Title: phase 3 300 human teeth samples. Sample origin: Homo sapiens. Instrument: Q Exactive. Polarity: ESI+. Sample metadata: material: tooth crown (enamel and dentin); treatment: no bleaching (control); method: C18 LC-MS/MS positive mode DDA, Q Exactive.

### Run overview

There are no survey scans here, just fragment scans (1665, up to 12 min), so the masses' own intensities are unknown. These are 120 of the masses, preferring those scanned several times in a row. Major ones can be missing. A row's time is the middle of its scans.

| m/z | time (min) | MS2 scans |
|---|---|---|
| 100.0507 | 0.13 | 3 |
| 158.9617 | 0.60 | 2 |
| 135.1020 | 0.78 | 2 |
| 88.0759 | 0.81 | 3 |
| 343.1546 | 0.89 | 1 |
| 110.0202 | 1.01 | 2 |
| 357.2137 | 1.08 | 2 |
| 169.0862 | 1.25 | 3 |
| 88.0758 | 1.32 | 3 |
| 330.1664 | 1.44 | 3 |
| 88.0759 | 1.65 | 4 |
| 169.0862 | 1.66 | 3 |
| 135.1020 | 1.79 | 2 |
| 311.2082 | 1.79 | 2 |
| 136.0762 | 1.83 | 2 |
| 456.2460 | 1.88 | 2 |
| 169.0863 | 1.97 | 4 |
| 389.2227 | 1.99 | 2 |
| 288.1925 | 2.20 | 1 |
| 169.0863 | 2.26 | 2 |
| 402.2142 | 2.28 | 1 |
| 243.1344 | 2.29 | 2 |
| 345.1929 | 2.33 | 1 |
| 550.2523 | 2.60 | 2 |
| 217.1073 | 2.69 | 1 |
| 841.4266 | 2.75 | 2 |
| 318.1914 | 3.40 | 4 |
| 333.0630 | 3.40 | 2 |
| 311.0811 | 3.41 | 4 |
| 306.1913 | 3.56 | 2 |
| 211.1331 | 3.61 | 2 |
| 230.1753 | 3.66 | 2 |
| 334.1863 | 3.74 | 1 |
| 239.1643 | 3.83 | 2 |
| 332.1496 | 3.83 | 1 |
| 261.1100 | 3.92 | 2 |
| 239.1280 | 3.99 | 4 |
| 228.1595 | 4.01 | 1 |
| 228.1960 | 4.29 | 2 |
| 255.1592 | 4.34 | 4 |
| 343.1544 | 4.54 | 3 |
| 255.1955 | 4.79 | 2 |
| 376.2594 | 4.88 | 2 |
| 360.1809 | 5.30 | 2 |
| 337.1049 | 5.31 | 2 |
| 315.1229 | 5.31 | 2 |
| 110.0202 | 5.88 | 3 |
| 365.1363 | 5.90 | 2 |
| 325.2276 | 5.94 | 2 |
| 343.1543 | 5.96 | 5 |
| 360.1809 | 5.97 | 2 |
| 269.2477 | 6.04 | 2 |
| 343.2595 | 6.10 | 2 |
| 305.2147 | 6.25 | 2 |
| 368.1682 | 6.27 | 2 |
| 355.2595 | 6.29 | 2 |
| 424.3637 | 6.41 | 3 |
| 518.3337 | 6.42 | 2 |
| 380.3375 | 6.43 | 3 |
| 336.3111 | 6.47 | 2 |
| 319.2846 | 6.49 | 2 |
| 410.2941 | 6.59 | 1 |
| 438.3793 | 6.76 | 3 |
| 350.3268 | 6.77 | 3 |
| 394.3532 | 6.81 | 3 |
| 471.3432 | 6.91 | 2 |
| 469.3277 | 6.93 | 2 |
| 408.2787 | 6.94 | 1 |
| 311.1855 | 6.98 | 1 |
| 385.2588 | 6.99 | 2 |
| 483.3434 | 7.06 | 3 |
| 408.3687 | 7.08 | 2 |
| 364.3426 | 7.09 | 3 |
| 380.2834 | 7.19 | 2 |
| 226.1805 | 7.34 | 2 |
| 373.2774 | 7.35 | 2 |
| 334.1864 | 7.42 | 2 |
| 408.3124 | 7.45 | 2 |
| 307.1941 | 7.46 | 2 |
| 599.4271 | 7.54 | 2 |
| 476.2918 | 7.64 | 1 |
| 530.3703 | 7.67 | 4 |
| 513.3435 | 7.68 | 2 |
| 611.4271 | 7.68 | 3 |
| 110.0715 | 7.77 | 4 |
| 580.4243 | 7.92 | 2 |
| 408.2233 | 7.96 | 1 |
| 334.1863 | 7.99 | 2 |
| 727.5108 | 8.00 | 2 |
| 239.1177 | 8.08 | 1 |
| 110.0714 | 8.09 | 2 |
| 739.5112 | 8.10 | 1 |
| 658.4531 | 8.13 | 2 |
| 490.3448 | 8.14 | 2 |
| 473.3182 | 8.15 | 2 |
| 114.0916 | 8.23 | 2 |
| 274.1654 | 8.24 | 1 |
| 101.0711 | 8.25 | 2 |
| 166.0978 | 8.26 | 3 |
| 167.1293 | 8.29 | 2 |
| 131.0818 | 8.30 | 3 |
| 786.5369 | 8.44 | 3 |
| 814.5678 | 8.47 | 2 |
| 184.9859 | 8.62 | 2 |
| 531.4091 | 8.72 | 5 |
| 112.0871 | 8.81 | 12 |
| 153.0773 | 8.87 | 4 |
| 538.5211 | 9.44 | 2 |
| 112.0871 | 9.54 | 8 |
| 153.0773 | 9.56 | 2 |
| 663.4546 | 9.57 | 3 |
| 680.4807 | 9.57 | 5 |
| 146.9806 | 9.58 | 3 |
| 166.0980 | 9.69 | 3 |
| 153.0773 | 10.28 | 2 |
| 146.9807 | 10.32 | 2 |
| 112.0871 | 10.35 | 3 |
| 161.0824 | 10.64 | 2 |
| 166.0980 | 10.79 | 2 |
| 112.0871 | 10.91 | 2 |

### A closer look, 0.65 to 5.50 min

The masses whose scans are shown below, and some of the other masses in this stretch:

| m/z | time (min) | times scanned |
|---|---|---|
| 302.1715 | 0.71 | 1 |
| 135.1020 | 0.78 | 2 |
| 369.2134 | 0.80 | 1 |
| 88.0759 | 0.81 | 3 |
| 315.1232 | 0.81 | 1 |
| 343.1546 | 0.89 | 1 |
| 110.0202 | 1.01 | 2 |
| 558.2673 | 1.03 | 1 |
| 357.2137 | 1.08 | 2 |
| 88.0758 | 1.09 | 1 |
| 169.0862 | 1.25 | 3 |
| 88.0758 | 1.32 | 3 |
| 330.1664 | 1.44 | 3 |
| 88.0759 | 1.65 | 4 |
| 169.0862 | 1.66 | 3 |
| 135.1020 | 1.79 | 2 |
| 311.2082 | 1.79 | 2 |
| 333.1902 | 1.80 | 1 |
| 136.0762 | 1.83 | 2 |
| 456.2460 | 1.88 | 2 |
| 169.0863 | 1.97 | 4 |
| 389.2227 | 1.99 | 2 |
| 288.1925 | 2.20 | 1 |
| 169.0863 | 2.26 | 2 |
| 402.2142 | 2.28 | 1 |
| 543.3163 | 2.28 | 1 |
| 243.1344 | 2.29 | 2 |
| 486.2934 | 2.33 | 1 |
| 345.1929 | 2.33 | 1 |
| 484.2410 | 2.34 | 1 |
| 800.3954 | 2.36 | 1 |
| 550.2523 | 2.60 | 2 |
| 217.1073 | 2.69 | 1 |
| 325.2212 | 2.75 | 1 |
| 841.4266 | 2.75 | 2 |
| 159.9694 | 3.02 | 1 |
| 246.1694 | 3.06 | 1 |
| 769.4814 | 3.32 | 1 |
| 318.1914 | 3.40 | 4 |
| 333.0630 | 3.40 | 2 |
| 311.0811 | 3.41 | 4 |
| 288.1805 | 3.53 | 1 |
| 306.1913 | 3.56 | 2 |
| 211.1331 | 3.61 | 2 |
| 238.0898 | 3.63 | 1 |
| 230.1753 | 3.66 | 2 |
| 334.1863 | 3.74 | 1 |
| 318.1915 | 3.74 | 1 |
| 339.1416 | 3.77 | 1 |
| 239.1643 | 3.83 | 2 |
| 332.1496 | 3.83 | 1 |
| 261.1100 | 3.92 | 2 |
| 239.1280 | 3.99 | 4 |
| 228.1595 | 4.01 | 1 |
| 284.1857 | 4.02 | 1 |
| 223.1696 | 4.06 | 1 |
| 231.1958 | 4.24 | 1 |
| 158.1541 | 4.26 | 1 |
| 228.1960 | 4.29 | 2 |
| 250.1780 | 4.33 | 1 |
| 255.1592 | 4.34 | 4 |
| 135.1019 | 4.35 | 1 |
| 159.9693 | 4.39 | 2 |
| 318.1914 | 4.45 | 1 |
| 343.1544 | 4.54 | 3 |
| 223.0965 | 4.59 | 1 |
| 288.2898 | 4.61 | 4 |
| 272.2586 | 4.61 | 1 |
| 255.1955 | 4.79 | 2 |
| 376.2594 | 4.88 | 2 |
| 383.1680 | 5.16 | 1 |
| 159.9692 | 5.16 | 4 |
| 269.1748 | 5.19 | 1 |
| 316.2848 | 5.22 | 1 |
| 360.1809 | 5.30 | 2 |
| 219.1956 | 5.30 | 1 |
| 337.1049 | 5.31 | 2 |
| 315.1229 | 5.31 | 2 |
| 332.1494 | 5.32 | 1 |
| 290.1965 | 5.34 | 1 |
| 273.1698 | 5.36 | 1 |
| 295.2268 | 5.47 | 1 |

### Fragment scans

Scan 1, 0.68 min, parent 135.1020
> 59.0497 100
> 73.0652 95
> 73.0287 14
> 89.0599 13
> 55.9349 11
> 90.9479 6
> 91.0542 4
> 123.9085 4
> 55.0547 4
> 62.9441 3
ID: Likely Diglyme, COCCOCCOC (C6H14O3, [M+H]+). Confidence 0.71. Class: Organooxygen compounds.
Peaks:
59.0497 C3H7O+
73.0287 C3H5O2+
73.0652 C4H9O+
89.0599 C4H9O2+
Chance of each structure for C6H14O3 [M+H]+:
Diglyme, COCCOCCOC (71%)
none of these (29%)

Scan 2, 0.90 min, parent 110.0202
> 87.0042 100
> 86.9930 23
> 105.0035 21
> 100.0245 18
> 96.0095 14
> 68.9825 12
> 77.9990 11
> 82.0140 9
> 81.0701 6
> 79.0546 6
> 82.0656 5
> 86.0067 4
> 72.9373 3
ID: Likely inorganic or metal-containing ion. Confidence 0.65.

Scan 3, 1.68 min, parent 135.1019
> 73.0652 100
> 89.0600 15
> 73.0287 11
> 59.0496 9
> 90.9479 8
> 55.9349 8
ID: Likely 2-(2-Ethoxyethoxy)ethanol, CCOCCOCCO (C6H14O3, [M+H]+). Confidence 0.79. Class: Organooxygen compounds.
Peaks:
59.0496 C3H7O+
73.0287 C3H5O2+
73.0652 C4H9O+
89.0600 C4H9O2+
Chance of each structure for C6H14O3 [M+H]+:
2-(2-Ethoxyethoxy)ethanol, CCOCCOCCO (79%)
none of these (21%)

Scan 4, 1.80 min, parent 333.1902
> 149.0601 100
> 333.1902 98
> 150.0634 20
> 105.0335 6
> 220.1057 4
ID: Ion formula probably C15H26N4NaO3+. Another ion of the same compound would help confirm this. Confidence 0.73.
Peaks:
105.0335 C7H5O+
149.0601 C9H9O2+
333.1902 C15H26N4NaO3+ precursor

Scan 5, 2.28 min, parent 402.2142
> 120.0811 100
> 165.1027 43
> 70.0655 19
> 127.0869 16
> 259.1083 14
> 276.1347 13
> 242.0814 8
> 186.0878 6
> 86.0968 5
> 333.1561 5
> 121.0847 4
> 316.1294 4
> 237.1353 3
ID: Ion formula probably C20H28N5O4+. Confidence 0.51.
Peaks:
70.0655 C4H8N+
86.0968 C5H12N+
120.0811 C8H10N+
127.0869 C6H11N2O+
165.1027 C9H13N2O+
186.0878 C7H12N3O3+
242.0814 C14H12NO3+
259.1083 C14H15N2O3+
276.1347 C14H18N3O3+
333.1561 C16H21N4O4+

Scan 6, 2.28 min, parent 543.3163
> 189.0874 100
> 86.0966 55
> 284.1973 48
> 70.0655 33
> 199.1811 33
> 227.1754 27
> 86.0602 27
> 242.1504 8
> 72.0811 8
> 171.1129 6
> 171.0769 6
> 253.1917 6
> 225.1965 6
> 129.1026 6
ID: Low-mass fragments fit 171.1129 C8H15N2O2+, 171.0769 C7H11N2O3+, 129.1026 C6H13N2O+, 86.0966 C5H12N+, 86.0602 C4H8NO+, 72.0811 C4H10N+, 70.0655 C4H8N+. Candidate ion formulas, none certain: C24H43N6O8+, score 0.10. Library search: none.

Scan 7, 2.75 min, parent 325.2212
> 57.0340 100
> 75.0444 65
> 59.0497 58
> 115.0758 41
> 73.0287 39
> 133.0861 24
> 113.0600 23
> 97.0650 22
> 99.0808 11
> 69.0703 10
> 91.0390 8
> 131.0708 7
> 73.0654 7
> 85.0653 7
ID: Likely formula C15H32O7 ([M+H]+, ion C15H33O7+). Confidence 0.92.
Peaks:
57.0340 C3H5O+
59.0497 C3H7O+
69.0703 C5H9+
73.0287 C3H5O2+
73.0654 C4H9O+
75.0444 C3H7O2+
85.0653 C5H9O+
91.0390 C3H7O3+
97.0650 C6H9O+
99.0808 C6H11O+
113.0600 C6H9O2+
115.0758 C6H11O2+
131.0708 C6H11O3+
133.0861 C6H13O3+
Chance of each structure for C15H32O7 [M+H]+:
CC(O)COCC(COCC(C)OCC(C)O)OCC(C)O (12%)
CC(O)COC(C)COCC(O)COC(C)COC(C)CO (5%)
none of these (83%)

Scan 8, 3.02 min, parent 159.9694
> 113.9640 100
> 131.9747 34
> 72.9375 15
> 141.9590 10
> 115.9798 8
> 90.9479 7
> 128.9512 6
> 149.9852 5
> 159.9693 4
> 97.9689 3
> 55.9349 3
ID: Likely inorganic or metal-containing ion. Confidence 0.80.

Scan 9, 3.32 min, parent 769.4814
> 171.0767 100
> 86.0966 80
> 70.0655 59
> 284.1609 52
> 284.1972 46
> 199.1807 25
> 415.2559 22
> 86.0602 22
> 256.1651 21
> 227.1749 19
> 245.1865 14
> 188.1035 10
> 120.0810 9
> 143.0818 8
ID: Low-mass fragments fit 171.0767 C7H11N2O3+, 143.0818 C6H11N2O2+, 120.0810 C8H10N+, 86.0966 C5H12N+, 86.0602 C4H8NO+, 70.0655 C4H8N+. No confident formula. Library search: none.

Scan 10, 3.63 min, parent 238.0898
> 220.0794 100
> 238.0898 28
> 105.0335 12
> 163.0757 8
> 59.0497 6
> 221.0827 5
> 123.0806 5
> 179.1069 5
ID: The ion is C12H16NO2S+. Confidence 0.96.
Peaks:
59.0497 C3H7O+
105.0335 C7H5O+
123.0806 C8H11O+
163.0757 C10H11O2+
179.1069 C11H15O2+
220.0794 C12H14NOS+
238.0898 C12H16NO2S+ precursor

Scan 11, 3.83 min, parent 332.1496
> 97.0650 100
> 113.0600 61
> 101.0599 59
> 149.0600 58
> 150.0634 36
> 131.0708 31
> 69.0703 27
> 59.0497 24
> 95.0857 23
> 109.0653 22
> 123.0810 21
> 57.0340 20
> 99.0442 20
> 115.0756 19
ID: Ion formula probably C18H22NO5+. Confidence 0.59.
Peaks:
57.0340 C3H5O+
59.0497 C3H7O+
69.0703 C5H9+
95.0857 C7H11+
97.0650 C6H9O+
99.0442 C5H7O2+
101.0599 C5H9O2+
109.0653 C7H9O+
113.0600 C6H9O2+
115.0756 C6H11O2+
123.0810 C8H11O+
131.0708 C6H11O3+
149.0600 C9H9O2+

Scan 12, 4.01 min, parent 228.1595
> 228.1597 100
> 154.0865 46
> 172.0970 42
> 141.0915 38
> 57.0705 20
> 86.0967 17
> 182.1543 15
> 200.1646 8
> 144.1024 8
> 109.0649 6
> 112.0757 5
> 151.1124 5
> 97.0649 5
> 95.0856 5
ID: The ion is C12H22NO3+. Confidence 0.98.
Peaks:
57.0705 C4H9+
86.0967 C5H12N+
95.0856 C7H11+
97.0649 C6H9O+
109.0649 C7H9O+
112.0757 C6H10NO+
141.0915 C8H13O2+
144.1024 C7H14NO2+
151.1124 C10H15O+
154.0865 C8H12NO2+
172.0970 C8H14NO3+
182.1543 C11H20NO+
200.1646 C11H22NO2+
228.1597 C12H22NO3+ precursor

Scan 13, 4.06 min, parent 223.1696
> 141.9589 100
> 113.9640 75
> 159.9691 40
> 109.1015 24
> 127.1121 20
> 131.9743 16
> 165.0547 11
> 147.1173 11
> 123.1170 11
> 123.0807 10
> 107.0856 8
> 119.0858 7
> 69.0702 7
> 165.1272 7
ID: Likely formula C14H22O2 ([M+H]+, ion C14H23O2+). Some main peaks are unassigned, so the spectrum may be mixed.

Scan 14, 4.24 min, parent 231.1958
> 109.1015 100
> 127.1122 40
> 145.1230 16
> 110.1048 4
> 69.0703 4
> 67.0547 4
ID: Likely formula C13H26O3 ([M+H]+, ion C13H27O3+). Confidence 0.99. Class: Fatty Acyls.
Peaks:
69.0703 C5H9+
109.1015 C8H13+
127.1122 C8H15O+
145.1230 C8H17O2+

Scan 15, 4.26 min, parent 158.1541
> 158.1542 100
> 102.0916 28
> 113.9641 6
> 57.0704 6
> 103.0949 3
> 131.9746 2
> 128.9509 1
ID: Ion formula probably C9H20NO+. Another ion of the same compound would help confirm this. Confidence 0.85.
Peaks:
57.0704 C4H9+
158.1542 C9H20NO+ precursor

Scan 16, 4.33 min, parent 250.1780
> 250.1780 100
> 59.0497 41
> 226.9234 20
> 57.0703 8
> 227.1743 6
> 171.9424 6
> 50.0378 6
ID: Tentatively 13-aminotridec-8-enoic acid, NCCCCC=CCCCCCCC(=O)O or a related isomer (C13H25NO2, [M+Na]+). Confidence 0.62. Class: Fatty Acyls. Another ion of the same compound would help confirm this.
Peaks:
57.0703 C4H9+
59.0497 C3H7O+
250.1780 C13H25NNaO2+ precursor

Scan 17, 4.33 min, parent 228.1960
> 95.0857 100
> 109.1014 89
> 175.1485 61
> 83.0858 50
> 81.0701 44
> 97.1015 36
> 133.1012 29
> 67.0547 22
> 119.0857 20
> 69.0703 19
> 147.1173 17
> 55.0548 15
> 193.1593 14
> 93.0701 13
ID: Elutes with scan 16, and together they fit one molecule, C13H25NO2, as [M+Na]+ there and [M+H]+ here. So this ion is probably C13H26NO2+.
Peaks:
55.0548 C4H7+
67.0547 C5H7+
69.0703 C5H9+
81.0701 C6H9+
83.0858 C6H11+
93.0701 C7H9+
95.0857 C7H11+
97.1015 C7H13+
109.1014 C8H13+
119.0857 C9H11+
133.1012 C10H13+
147.1173 C11H15+
175.1485 C13H19+
193.1593 C13H21O+

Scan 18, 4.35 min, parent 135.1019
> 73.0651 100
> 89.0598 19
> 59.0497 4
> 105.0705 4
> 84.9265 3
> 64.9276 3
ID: Tentatively 2-(2-Ethoxyethoxy)ethanol, CCOCCOCCO or a related isomer (C6H14O3, [M+H]+). Confidence 0.53. Class: Organooxygen compounds.
Peaks:
73.0651 C4H9O+
89.0598 C4H9O2+
Chance of each structure for C6H14O3 [M+H]+:
2-(2-Ethoxyethoxy)ethanol, CCOCCOCCO (48%)
none of these (52%)

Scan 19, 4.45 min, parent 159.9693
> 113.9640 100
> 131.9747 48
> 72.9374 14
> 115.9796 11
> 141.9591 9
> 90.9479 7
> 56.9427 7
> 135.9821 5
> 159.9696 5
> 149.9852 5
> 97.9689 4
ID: Likely inorganic or metal-containing ion. Confidence 0.80.

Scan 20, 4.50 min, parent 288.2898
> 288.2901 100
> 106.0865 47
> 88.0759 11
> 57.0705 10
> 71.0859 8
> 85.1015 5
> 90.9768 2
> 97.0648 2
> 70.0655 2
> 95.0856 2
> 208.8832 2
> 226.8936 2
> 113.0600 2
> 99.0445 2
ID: The ion is C17H38NO2+. Confidence 0.98.
Peaks:
57.0705 C4H9+
71.0859 C5H11+
85.1015 C6H13+
95.0856 C7H11+
97.0648 C6H9O+
288.2901 C17H38NO2+ precursor

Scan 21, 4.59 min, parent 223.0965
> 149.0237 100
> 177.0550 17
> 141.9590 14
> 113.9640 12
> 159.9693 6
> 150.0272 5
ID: [M+H]+ of C12H14O4: Diethyl phthalate, CCOC(=O)c1ccccc1C(=O)OCC. Confidence 0.94. Class: Benzene and substituted derivatives.
Peaks:
149.0237 C8H5O3+
177.0550 C10H9O3+
Chance of each structure for C12H14O4 [M+H]+:
Diethyl phthalate, CCOC(=O)c1ccccc1C(=O)OCC (94%)
none of these (6%)

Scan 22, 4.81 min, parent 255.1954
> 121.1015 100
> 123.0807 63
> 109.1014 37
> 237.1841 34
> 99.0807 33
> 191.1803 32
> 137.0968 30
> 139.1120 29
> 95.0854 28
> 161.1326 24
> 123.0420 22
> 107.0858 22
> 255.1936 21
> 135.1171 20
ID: The ion is C15H27O3+. Confidence 1.00.
Peaks:
95.0854 C7H11+
99.0807 C6H11O+
107.0858 C8H11+
109.1014 C8H13+
121.1015 C9H13+
123.0807 C8H11O+
135.1171 C10H15+
137.0968 C9H13O+
139.1120 C9H15O+
161.1326 C12H17+
191.1803 C14H23+
255.1936 C15H27O3+ precursor

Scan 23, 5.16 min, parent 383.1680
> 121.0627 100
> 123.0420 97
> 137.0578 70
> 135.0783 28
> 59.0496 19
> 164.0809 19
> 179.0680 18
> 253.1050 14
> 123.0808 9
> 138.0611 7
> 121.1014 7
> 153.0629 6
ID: Likely formula C17H28O8 ([M+Na]+, ion C17H28NaO8+). This scan alone may not settle the call. Confidence 0.82.
Peaks:
59.0496 C3H7O+
121.0627 C6H10NaO+
121.1014 C9H13+
123.0420 C5H8NaO2+
123.0808 C8H11O+
135.0783 C7H12NaO+
137.0578 C6H10NaO2+
179.0680 C8H12NaO3+
253.1050 C11H18NaO5+

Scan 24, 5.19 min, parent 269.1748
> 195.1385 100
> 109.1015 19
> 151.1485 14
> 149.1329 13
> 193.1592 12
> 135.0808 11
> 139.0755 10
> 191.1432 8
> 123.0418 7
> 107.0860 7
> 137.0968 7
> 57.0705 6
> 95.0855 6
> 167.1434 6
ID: Likely formula C15H24O4 ([M+H]+, ion C15H25O4+). Confidence 0.89.
Peaks:
57.0705 C4H9+
95.0855 C7H11+
107.0860 C8H11+
109.1015 C8H13+
135.0808 C9H11O+
137.0968 C9H13O+
139.0755 C8H11O2+
149.1329 C11H17+
151.1485 C11H19+
167.1434 C11H19O+
191.1432 C13H19O+
193.1592 C13H21O+
195.1385 C12H19O2+

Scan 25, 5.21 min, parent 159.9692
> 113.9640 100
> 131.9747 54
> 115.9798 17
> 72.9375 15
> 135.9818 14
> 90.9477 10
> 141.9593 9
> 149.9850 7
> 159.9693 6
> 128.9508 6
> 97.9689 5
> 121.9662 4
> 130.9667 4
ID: Likely inorganic or metal-containing ion. Confidence 0.80.

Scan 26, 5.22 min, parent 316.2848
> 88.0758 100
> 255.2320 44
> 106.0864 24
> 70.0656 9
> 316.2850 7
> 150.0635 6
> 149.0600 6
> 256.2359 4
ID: [M+H]+ of C18H37NO3; probably N,N-bis(2-hydroxyethyl)tetradecanamide, CCCCCCCCCCCCCC(=O)N(CCO)CCO or a near isomer. Confidence 0.71. Class: Fatty Acyls.
Peaks:
70.0656 C4H8N+
88.0758 C4H10NO+
106.0864 C4H12NO2+
255.2320 C16H31O2+
316.2850 C18H38NO3+ precursor

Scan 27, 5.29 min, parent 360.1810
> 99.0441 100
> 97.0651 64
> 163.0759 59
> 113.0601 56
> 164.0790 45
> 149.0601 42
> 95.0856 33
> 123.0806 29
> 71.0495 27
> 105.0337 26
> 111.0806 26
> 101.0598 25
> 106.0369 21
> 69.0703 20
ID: Tentatively Di(propylene glycol) dibenzoate, CC(COCC(C)OC(=O)c1ccccc1)OC(=O)c1ccccc1 or a related isomer (C20H22O5, [M+NH4]+). Confidence 0.70. Class: Benzene and substituted derivatives.
Peaks:
69.0703 C5H9+
71.0495 C4H7O+
95.0856 C7H11+
97.0651 C6H9O+
99.0441 C5H7O2+
101.0598 C5H9O2+
105.0337 C7H5O+
111.0806 C7H11O+
113.0601 C6H9O2+
123.0806 C8H11O+
149.0601 C9H9O2+
163.0759 C10H11O2+
Chance of each structure for C20H22O5 [M+NH4]+:
Di(propylene glycol) dibenzoate, CC(COCC(C)OC(=O)c1ccccc1)OC(=O)c1ccccc1 (28%)
2-(2-benzoyloxypropoxy)propyl benzoate, CC(COC(=O)c1ccccc1)OCC(C)OC(=O)c1ccccc1 (11%)
2-(1-benzoyloxypropan-2-yloxy)propyl benzoate, CC(COC(=O)c1ccccc1)OC(C)COC(=O)c1ccccc1 (4%)
3-(3-benzoyloxypropoxy)propyl benzoate, O=C(OCCCOCCCOC(=O)c1ccccc1)c1ccccc1 (4%)
none of these (53%)

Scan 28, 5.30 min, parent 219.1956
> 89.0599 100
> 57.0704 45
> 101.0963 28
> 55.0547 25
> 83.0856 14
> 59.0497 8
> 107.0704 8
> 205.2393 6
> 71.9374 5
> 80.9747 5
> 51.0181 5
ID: Likely 1-[2-(2-butoxyethoxy)ethoxy]butane, CCCCOCCOCCOCCCC (C12H26O3, [M+H]+). Confidence 0.71. Class: Organooxygen compounds.
Peaks:
55.0547 C4H7+
57.0704 C4H9+
59.0497 C3H7O+
83.0856 C6H11+
101.0963 C6H13O+
107.0704 C4H11O3+
Chance of each structure for C12H26O3 [M+H]+:
1-[2-(2-butoxyethoxy)ethoxy]butane, CCCCOCCOCCOCCCC (71%)
none of these (29%)

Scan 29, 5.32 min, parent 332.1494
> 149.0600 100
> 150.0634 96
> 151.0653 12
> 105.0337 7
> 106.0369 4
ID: The ion is C18H22NO5+. This scan alone may not settle the call. Some main peaks are unassigned, so the spectrum may be mixed.

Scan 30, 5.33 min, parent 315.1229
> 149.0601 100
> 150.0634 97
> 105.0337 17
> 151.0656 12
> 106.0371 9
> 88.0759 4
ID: Likely Diethylene glycol dibenzoate, O=C(OCCOCCOC(=O)c1ccccc1)c1ccccc1 (C18H18O5, [M+H]+). Confidence 0.82.
Peaks:
105.0337 C7H5O+ benzoyl
149.0601 C9H9O2+
Chance of each structure for C18H18O5 [M+H]+:
Diethylene glycol dibenzoate, O=C(OCCOCCOC(=O)c1ccccc1)c1ccccc1 (82%)
none of these (18%)

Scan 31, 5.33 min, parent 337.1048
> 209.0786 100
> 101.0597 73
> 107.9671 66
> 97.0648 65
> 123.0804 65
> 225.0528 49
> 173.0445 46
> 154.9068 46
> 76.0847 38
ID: Appears at about the same time as scan 30, and the two masses fit one molecule, C18H18O5, as [M+H]+ there and [M+Na]+ here. So this ion is probably C18H18NaO5+.
Peaks:
97.0648 C6H9O+
101.0597 C5H9O2+
123.0804 C8H11O+
173.0445 C7H9O5+
225.0528 C12H10NaO3+
Chance of each structure for C18H18O5 [M+Na]+:
4-[2-[2-(4-formylphenoxy)ethoxy]ethoxy]benzaldehyde, O=Cc1ccc(OCCOCCOc2ccc(C=O)cc2)cc1 (10%)
none of these (90%)

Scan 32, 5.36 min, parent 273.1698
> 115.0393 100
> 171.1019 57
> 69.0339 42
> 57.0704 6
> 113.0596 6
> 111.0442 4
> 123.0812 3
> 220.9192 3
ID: [M+H]+ of C14H24O5; best candidate, uncertain: dibutyl oxolane-2,5-dicarboxylate, CCCCOC(=O)C1CCC(C(=O)OCCCC)O1. Confidence 0.55.
Peaks:
57.0704 C4H9+
69.0339 C4H5O+
113.0596 C6H9O2+
115.0393 C5H7O3+
171.1019 C9H15O3+
Chance of each structure for C14H24O5 [M+H]+:
dibutyl oxolane-2,5-dicarboxylate, CCCCOC(=O)C1CCC(C(=O)OCCCC)O1 (55%)
bis(2-methylpropyl) oxolane-2,5-dicarboxylate, CC(C)COC(=O)C1CCC(C(=O)OCC(C)C)O1 (6%)
none of these (39%)

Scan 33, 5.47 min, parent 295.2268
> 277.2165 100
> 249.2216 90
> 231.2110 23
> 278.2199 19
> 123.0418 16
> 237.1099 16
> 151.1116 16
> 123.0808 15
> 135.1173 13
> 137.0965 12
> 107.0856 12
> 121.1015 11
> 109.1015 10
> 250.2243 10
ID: Likely formula C18H30O3 ([M+H]+, ion C18H31O3+). Confidence 0.85.
Peaks:
107.0856 C8H11+
109.1015 C8H13+
121.1015 C9H13+
123.0808 C8H11O+
135.1173 C10H15+
137.0965 C9H13O+
151.1116 C10H15O+
231.2110 C17H27+
249.2216 C17H29O+
277.2165 C18H29O2+
Chance of each structure for C18H30O3 [M+H]+:
13-(3-oxocyclopenten-1-yl)tridecanoic acid, O=C(O)CCCCCCCCCCCCC1=CC(=O)CC1 (8%)
CCCCCC1=C(CCCCCCCC(=O)O)CCC1=O (in silico) (4%)
8-((1R,5S)-2-oxo-5-pentylcyclopent-3-en-1-yl)octanoic acid, CCCCCC1C=CC(=O)C1CCCCCCCC(=O)O (4%)
none of these (84%)

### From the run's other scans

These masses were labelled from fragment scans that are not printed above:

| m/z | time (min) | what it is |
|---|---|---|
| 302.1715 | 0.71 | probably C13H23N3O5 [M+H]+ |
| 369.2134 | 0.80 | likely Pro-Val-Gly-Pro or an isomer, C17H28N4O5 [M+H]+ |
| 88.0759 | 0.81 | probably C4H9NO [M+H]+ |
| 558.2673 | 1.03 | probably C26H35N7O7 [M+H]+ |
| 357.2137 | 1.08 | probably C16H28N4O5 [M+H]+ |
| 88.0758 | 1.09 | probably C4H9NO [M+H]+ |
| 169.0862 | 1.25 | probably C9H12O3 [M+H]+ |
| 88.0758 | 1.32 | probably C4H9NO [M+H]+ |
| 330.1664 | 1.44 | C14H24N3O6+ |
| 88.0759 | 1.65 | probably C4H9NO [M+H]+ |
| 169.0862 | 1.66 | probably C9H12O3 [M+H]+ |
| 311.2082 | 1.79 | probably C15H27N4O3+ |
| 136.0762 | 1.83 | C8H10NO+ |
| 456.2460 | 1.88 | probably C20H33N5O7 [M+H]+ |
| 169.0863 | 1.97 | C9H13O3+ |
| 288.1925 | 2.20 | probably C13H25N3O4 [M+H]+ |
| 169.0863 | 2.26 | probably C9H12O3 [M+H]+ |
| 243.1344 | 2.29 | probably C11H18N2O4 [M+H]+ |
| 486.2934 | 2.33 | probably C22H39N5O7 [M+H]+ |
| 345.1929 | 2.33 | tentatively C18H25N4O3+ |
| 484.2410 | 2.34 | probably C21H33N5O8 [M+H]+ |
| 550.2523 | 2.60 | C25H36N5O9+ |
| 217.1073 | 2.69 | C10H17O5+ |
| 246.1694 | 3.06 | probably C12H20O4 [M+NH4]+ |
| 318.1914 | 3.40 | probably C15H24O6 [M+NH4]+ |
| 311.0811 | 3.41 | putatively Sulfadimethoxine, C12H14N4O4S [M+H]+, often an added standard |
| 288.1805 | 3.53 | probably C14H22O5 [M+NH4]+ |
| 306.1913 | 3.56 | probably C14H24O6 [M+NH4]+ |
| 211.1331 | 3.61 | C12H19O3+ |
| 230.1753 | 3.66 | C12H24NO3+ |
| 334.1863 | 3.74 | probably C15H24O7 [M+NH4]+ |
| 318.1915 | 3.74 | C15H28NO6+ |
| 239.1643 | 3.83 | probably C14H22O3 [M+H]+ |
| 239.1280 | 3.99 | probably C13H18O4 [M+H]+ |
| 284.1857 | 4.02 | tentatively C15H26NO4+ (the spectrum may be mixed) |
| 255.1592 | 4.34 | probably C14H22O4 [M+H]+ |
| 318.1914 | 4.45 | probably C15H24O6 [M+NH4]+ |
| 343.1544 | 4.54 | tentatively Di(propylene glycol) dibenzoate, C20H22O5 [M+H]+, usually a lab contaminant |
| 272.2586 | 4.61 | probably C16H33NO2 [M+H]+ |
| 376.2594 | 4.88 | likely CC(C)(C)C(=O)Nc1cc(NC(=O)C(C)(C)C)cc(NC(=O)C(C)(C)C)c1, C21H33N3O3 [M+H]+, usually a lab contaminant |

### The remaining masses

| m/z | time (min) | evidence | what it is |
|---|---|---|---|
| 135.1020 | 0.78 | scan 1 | likely Diglyme, C6H14O3 [M+H]+, usually a lab contaminant |
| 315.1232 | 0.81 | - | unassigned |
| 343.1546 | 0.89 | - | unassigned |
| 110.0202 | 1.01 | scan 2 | probably an inorganic or metal-containing ion |
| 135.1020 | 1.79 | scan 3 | likely 2-(2-Ethoxyethoxy)ethanol, C6H14O3 [M+H]+, usually a lab contaminant |
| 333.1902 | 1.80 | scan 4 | tentatively C15H26N4NaO3+ |
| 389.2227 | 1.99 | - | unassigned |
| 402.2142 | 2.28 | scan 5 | tentatively C20H28N5O4+ |
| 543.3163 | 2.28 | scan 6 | unassigned |
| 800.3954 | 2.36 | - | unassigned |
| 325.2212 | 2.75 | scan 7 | probably C15H32O7 [M+H]+ |
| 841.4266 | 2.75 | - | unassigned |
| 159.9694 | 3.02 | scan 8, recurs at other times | probably an inorganic or metal-containing ion (perhaps background, or a peak's tail) |
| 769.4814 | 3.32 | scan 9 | unassigned |
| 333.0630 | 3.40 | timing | probably [M+Na]+ of the molecule that gives 311.0811 (putatively Sulfadimethoxine), often an added standard |
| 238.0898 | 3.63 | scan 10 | C12H16NO2S+ |
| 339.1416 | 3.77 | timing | probably [M+Na]+ of the molecule that gives 334.1863 (C15H24O7) |
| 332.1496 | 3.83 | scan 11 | tentatively C18H22NO5+ |
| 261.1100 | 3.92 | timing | probably [M+Na]+ of the molecule that gives 239.1280 (C13H18O4) |
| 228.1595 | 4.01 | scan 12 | C12H22NO3+ |
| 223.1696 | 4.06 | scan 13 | probably C14H22O2 [M+H]+ (the spectrum may be mixed) |
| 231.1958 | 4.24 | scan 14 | probably C13H26O3 [M+H]+ |
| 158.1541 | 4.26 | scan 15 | tentatively C9H20NO+ |
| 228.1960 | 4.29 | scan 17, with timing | probably [M+H]+ of the molecule that gives 250.1780 (tentatively 13-aminotridec-8-enoic acid or an isomer) |
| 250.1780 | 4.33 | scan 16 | tentatively 13-aminotridec-8-enoic acid or an isomer, C13H25NO2 [M+Na]+ |
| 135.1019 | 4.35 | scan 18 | tentatively 2-(2-Ethoxyethoxy)ethanol or an isomer, C6H14O3 [M+H]+, usually a lab contaminant |
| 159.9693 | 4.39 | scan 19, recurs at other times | probably an inorganic or metal-containing ion (perhaps background, or a peak's tail) |
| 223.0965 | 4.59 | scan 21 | Diethyl phthalate, C12H14O4 [M+H]+, usually a lab contaminant |
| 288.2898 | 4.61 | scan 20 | C17H38NO2+ |
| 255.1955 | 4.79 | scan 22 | C15H27O3+ |
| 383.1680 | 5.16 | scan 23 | probably C17H28O8 [M+Na]+ |
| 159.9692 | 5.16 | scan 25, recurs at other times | probably an inorganic or metal-containing ion (perhaps background, or a peak's tail) |
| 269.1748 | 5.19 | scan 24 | probably C15H24O4 [M+H]+ |
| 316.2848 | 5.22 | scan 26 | likely N,N-bis(2-hydroxyethyl)tetradecanamide or an isomer, C18H37NO3 [M+H]+, usually a lab contaminant |
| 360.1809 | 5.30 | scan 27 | tentatively Di(propylene glycol) dibenzoate or an isomer, C20H22O5 [M+NH4]+, usually a lab contaminant |
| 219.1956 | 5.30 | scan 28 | likely 1-[2-(2-butoxyethoxy)ethoxy]butane, C12H26O3 [M+H]+, usually a lab contaminant |
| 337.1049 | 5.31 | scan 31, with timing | probably [M+Na]+ of the molecule that gives 315.1229 (likely Diethylene glycol dibenzoate), usually a lab contaminant |
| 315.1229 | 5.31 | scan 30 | likely Diethylene glycol dibenzoate, C18H18O5 [M+H]+, usually a lab contaminant |
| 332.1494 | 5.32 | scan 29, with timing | probably [M+NH4]+ of the molecule that gives 315.1229 (likely Diethylene glycol dibenzoate), usually a lab contaminant |
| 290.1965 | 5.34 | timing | probably [M+NH4]+ of the molecule that gives 273.1698 (tentatively dibutyl oxolane-2,5-dicarboxylate) |
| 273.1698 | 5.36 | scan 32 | tentatively dibutyl oxolane-2,5-dicarboxylate, C14H24O5 [M+H]+ |
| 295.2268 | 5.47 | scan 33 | probably C18H30O3 [M+H]+ |

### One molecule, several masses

- At 3.41 min, 2 masses probably come from one molecule, putatively Sulfadimethoxine (C12H14N4O4S), often an added standard: 311.0811 [M+H]+ and 333.0630 [M+Na]+.
- At 3.74 min, 2 masses probably come from one molecule, C15H24O7: 334.1863 [M+NH4]+ and 339.1416 [M+Na]+.
- At 3.99 min, 2 masses probably come from one molecule, C13H18O4: 239.1280 [M+H]+ and 261.1100 [M+Na]+.
- At 4.33 min, 2 masses probably come from one molecule, tentatively 13-aminotridec-8-enoic acid or an isomer (C13H25NO2): 250.1780 [M+Na]+ and 228.1960 [M+H]+.
- At 5.31 min, 3 masses probably come from one molecule, likely Diethylene glycol dibenzoate (C18H18O5), usually a lab contaminant: 315.1229 [M+H]+, 337.1049 [M+Na]+ and 332.1494 [M+NH4]+.
- At 5.36 min, 2 masses probably come from one molecule, tentatively dibutyl oxolane-2,5-dicarboxylate (C14H24O5): 273.1698 [M+H]+ and 290.1965 [M+NH4]+.